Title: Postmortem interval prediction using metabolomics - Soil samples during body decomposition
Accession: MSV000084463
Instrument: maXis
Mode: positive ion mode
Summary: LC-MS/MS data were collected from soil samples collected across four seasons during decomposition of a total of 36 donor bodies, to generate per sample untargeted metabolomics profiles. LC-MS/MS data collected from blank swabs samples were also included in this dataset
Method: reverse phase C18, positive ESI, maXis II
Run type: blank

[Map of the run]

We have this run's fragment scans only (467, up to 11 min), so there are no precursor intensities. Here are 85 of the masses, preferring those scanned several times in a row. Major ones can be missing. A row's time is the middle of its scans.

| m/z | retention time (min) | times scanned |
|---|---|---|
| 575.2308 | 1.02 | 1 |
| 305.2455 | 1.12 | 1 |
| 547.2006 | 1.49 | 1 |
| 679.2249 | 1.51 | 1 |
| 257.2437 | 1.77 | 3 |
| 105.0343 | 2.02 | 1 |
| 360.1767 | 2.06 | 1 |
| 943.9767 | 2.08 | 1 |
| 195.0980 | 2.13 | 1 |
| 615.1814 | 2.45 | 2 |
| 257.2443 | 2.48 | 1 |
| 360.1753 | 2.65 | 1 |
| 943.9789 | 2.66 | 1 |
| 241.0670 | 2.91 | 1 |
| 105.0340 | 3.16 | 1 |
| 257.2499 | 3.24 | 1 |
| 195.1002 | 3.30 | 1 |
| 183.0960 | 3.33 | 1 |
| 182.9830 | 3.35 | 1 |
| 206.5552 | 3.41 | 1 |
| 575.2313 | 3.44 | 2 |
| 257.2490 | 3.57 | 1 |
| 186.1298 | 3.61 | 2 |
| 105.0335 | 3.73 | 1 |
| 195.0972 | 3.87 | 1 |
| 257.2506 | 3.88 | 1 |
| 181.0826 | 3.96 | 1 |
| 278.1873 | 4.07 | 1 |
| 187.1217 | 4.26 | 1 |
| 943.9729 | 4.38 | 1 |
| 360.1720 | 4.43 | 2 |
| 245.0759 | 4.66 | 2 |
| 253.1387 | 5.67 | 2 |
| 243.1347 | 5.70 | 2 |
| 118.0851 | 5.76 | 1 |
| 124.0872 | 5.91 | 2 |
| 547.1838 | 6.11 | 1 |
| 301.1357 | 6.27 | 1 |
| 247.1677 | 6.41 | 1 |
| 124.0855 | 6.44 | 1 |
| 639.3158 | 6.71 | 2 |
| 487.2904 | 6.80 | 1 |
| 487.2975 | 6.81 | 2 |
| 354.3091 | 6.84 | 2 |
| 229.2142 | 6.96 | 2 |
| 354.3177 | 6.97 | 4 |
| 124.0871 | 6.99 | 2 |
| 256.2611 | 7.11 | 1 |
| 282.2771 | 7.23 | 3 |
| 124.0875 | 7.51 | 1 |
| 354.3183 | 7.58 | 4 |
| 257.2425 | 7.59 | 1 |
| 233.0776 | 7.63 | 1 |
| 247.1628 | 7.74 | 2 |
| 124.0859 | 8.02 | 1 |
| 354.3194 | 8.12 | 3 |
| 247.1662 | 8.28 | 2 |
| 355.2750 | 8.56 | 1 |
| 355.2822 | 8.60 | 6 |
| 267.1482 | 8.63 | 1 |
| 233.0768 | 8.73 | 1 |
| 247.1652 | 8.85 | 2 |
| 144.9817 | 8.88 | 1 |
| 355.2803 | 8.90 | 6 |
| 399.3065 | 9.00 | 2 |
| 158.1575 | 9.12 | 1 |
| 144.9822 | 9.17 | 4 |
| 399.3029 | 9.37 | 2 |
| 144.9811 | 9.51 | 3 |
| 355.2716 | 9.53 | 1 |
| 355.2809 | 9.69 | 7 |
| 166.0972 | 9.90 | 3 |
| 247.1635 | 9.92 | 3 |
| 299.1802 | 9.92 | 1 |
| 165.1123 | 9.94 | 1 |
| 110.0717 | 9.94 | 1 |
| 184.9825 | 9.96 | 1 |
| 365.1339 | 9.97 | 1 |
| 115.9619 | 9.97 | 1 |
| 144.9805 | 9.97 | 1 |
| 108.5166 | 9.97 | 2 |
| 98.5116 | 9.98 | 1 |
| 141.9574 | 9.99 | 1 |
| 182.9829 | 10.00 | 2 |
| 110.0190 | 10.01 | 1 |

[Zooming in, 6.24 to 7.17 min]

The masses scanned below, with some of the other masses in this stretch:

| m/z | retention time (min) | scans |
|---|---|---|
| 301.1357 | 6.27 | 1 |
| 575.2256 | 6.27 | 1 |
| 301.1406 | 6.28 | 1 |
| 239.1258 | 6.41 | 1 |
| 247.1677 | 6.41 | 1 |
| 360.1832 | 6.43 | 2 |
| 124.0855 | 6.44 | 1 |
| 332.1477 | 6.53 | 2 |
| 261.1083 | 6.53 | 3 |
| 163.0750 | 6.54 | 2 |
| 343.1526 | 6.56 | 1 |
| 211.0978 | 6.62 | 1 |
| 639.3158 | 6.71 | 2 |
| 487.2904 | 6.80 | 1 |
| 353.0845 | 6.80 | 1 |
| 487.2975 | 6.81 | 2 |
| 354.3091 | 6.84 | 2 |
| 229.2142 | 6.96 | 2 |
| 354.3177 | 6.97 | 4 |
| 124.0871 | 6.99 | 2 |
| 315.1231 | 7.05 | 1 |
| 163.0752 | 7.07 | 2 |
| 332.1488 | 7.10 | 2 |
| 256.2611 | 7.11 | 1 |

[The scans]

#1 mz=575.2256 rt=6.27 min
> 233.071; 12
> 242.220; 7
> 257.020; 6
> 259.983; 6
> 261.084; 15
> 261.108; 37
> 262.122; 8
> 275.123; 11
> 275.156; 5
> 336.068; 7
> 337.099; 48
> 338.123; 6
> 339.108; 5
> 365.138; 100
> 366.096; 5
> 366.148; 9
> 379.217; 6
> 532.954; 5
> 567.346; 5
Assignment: Ion C31H36NaO9+, likely [M+Na]+ of C31H36O9; structure open. This scan alone may not settle the call.
Annotated peaks:
  275.123 C14H20NaO4+
  261.108 C13H18NaO4+

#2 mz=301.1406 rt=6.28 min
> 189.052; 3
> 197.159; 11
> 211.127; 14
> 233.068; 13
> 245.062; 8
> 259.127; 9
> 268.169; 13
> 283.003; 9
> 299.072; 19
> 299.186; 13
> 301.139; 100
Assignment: Tentative composition C16H22NaO4+. This scan alone may not settle the call.

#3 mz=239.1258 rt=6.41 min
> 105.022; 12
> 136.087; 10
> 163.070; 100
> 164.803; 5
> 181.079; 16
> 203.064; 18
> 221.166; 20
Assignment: Composition C13H19O4+; not identified further. This scan alone may not settle the call. Some main peaks are unassigned, so the spectrum may be mixed.

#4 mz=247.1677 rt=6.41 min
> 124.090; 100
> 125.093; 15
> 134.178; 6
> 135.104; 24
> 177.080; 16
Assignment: Tentative composition C16H23O2+. This scan alone may not settle the call.

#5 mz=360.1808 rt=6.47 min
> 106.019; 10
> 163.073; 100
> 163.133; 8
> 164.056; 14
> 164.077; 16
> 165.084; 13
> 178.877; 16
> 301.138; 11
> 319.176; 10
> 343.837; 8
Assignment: Composition C20H26NO5+; not identified further. This scan alone may not settle the call. Some main peaks are unassigned, so the spectrum may be mixed.

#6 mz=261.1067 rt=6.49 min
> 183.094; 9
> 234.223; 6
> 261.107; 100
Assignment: Tentative composition C13H18NaO4+. This ion alone may not settle the call.

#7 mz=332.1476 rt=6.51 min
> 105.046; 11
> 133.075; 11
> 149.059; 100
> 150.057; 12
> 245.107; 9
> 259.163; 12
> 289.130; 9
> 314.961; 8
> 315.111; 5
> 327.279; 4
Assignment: Ion C18H22NO5+, likely [M+NH4]+ of C18H18O5; structure open. This scan alone may not settle the call.
Annotated peaks:
  149.059 C9H9O2+
Possible structures for C18H18O5 [M+NH4]+ (probability):
  Diethylene glycol dibenzoate, O=C(OCCOCCOC(=O)c1ccccc1)c1ccccc1: 0.32
  not listed: 0.68

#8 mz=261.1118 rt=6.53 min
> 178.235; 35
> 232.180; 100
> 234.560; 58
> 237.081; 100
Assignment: Composition C13H18NaO4+; not identified further. This ion alone may not settle the call.

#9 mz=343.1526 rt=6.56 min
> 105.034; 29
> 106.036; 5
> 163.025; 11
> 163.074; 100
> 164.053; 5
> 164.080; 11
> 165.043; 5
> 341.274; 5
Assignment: [M+H]+ of C20H22O5; best candidate, uncertain: Di(propylene glycol) dibenzoate, CC(COCC(C)OC(=O)c1ccccc1)OC(=O)c1ccccc1. This scan alone may not settle the call.
Annotated peaks:
  163.074 C10H11O2+
  105.034 C7H5O+
Possible structures for C20H22O5 [M+H]+ (probability):
  Di(propylene glycol) dibenzoate, CC(COCC(C)OC(=O)c1ccccc1)OC(=O)c1ccccc1: 0.59
  2-(2-benzoyloxypropoxy)propyl benzoate, CC(COC(=O)c1ccccc1)OCC(C)OC(=O)c1ccccc1: 0.07
  3-(3-benzoyloxypropoxy)propyl benzoate, O=C(OCCCOCCCOC(=O)c1ccccc1)c1ccccc1: 0.04
  not listed: 0.30

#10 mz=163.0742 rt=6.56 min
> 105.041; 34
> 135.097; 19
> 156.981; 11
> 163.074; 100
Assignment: Tentative composition C10H11O2+. May be an in-source fragment.

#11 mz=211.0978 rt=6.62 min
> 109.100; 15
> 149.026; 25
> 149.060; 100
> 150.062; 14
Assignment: [M+H]+ of C11H14O4; best candidate, uncertain: 2-(2-Hydroxyethoxy)ethyl benzoate, O=C(OCCOCCO)c1ccccc1. Likely class: Benzene and substituted derivatives. This scan alone may not settle the call.
Annotated peaks:
  149.060 C9H9O2+ loss of C2H6O2
  109.100 C8H13+
Possible structures for C11H14O4 [M+H]+ (probability):
  2-(2-Hydroxyethoxy)ethyl benzoate, O=C(OCCOCCO)c1ccccc1: 0.68
  not listed: 0.32

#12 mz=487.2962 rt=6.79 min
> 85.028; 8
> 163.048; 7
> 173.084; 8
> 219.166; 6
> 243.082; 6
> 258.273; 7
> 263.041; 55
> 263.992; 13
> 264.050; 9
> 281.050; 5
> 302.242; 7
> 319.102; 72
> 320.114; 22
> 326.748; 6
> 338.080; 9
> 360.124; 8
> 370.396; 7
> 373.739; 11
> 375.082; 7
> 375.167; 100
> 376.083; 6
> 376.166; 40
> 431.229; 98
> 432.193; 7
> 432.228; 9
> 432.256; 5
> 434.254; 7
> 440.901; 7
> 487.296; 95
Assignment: Tentative composition C29H44O4P+. This scan alone may not settle the call. Some main peaks are unassigned, so the spectrum may be mixed.

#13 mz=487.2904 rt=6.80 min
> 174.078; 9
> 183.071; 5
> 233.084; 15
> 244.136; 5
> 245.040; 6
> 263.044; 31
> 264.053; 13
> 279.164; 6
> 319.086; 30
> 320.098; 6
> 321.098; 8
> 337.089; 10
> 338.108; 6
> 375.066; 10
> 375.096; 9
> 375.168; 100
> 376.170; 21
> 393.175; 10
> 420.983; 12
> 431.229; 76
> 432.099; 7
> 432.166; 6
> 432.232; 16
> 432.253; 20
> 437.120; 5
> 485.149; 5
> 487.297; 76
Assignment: Tentative composition C29H44O4P+. This scan alone may not settle the call.

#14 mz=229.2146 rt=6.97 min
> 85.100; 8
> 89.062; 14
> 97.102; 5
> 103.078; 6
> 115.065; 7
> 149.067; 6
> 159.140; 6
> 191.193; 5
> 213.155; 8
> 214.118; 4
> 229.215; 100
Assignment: Composition C14H29O2+; not identified further.

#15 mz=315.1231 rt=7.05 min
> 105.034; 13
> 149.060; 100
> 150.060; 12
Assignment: Likely Diethylene glycol dibenzoate, O=C(OCCOCCOC(=O)c1ccccc1)c1ccccc1 (C18H18O5, [M+H]+).
Annotated peaks:
  149.060 C9H9O2+
  105.034 C7H5O+ benzoyl
Possible structures for C18H18O5 [M+H]+ (probability):
  Diethylene glycol dibenzoate, O=C(OCCOCCOC(=O)c1ccccc1)c1ccccc1: 0.89
  not listed: 0.11

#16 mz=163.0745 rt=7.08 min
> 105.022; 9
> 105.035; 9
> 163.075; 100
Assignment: Tentative composition C10H11O2+. This scan alone may not settle the call.

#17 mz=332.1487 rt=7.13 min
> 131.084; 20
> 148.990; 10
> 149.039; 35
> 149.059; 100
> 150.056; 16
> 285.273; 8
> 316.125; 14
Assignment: [M+NH4]+ of C18H18O5; probably Diethylene glycol dibenzoate, O=C(OCCOCCOC(=O)c1ccccc1)c1ccccc1 or a near isomer.
Annotated peaks:
  150.056 C8H8NO2+
  149.059 C9H9O2+
  131.084 C10H11+
Possible structures for C18H18O5 [M+NH4]+ (probability):
  Diethylene glycol dibenzoate, O=C(OCCOCCOC(=O)c1ccccc1)c1ccccc1: 0.41
  not listed: 0.59

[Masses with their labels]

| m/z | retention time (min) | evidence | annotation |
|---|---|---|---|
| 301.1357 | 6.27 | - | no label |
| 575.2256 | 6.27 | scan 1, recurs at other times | probably C31H36O9 [M+Na]+ (perhaps background, or a peak's tail) |
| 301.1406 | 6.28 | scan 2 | tentatively C16H22NaO4+ |
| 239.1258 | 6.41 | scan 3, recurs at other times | probably C13H19O4+ (the spectrum may be mixed) (perhaps background, or a peak's tail) |
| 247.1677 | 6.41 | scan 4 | tentatively C16H23O2+ |
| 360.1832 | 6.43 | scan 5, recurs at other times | probably C20H26NO5+ (the spectrum may be mixed) (perhaps background, or a peak's tail) |
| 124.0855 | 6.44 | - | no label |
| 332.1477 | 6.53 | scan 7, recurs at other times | probably C18H18O5 [M+NH4]+ (perhaps background, or a peak's tail) |
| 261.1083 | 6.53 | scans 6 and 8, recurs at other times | tentatively C13H18NaO4+ (perhaps background, or a peak's tail) |
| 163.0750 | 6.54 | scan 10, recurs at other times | tentatively C10H11O2+ (perhaps background, or a peak's tail) |
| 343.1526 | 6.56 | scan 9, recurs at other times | tentatively Di(propylene glycol) dibenzoate, C20H22O5 [M+H]+, usually a lab contaminant (perhaps background, or a peak's tail) |
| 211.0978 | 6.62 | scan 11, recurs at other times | tentatively 2-(2-Hydroxyethoxy)ethyl benzoate, C11H14O4 [M+H]+, usually a lab contaminant (perhaps background, or a peak's tail) |
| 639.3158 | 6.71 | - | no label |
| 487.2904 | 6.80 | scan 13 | tentatively C29H44O4P+ |
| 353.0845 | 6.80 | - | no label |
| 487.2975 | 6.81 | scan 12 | tentatively C29H44O4P+ (the spectrum may be mixed) |
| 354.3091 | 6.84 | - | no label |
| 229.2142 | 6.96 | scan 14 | probably C14H29O2+ |
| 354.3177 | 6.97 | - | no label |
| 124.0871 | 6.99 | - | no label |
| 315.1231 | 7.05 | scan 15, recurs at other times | likely Diethylene glycol dibenzoate, C18H18O5 [M+H]+, usually a lab contaminant (perhaps background, or a peak's tail) |
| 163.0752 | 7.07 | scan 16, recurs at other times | tentatively C10H11O2+ (perhaps background, or a peak's tail) |
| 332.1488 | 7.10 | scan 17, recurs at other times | likely Diethylene glycol dibenzoate or an isomer, C18H18O5 [M+NH4]+, usually a lab contaminant (perhaps background, or a peak's tail) |
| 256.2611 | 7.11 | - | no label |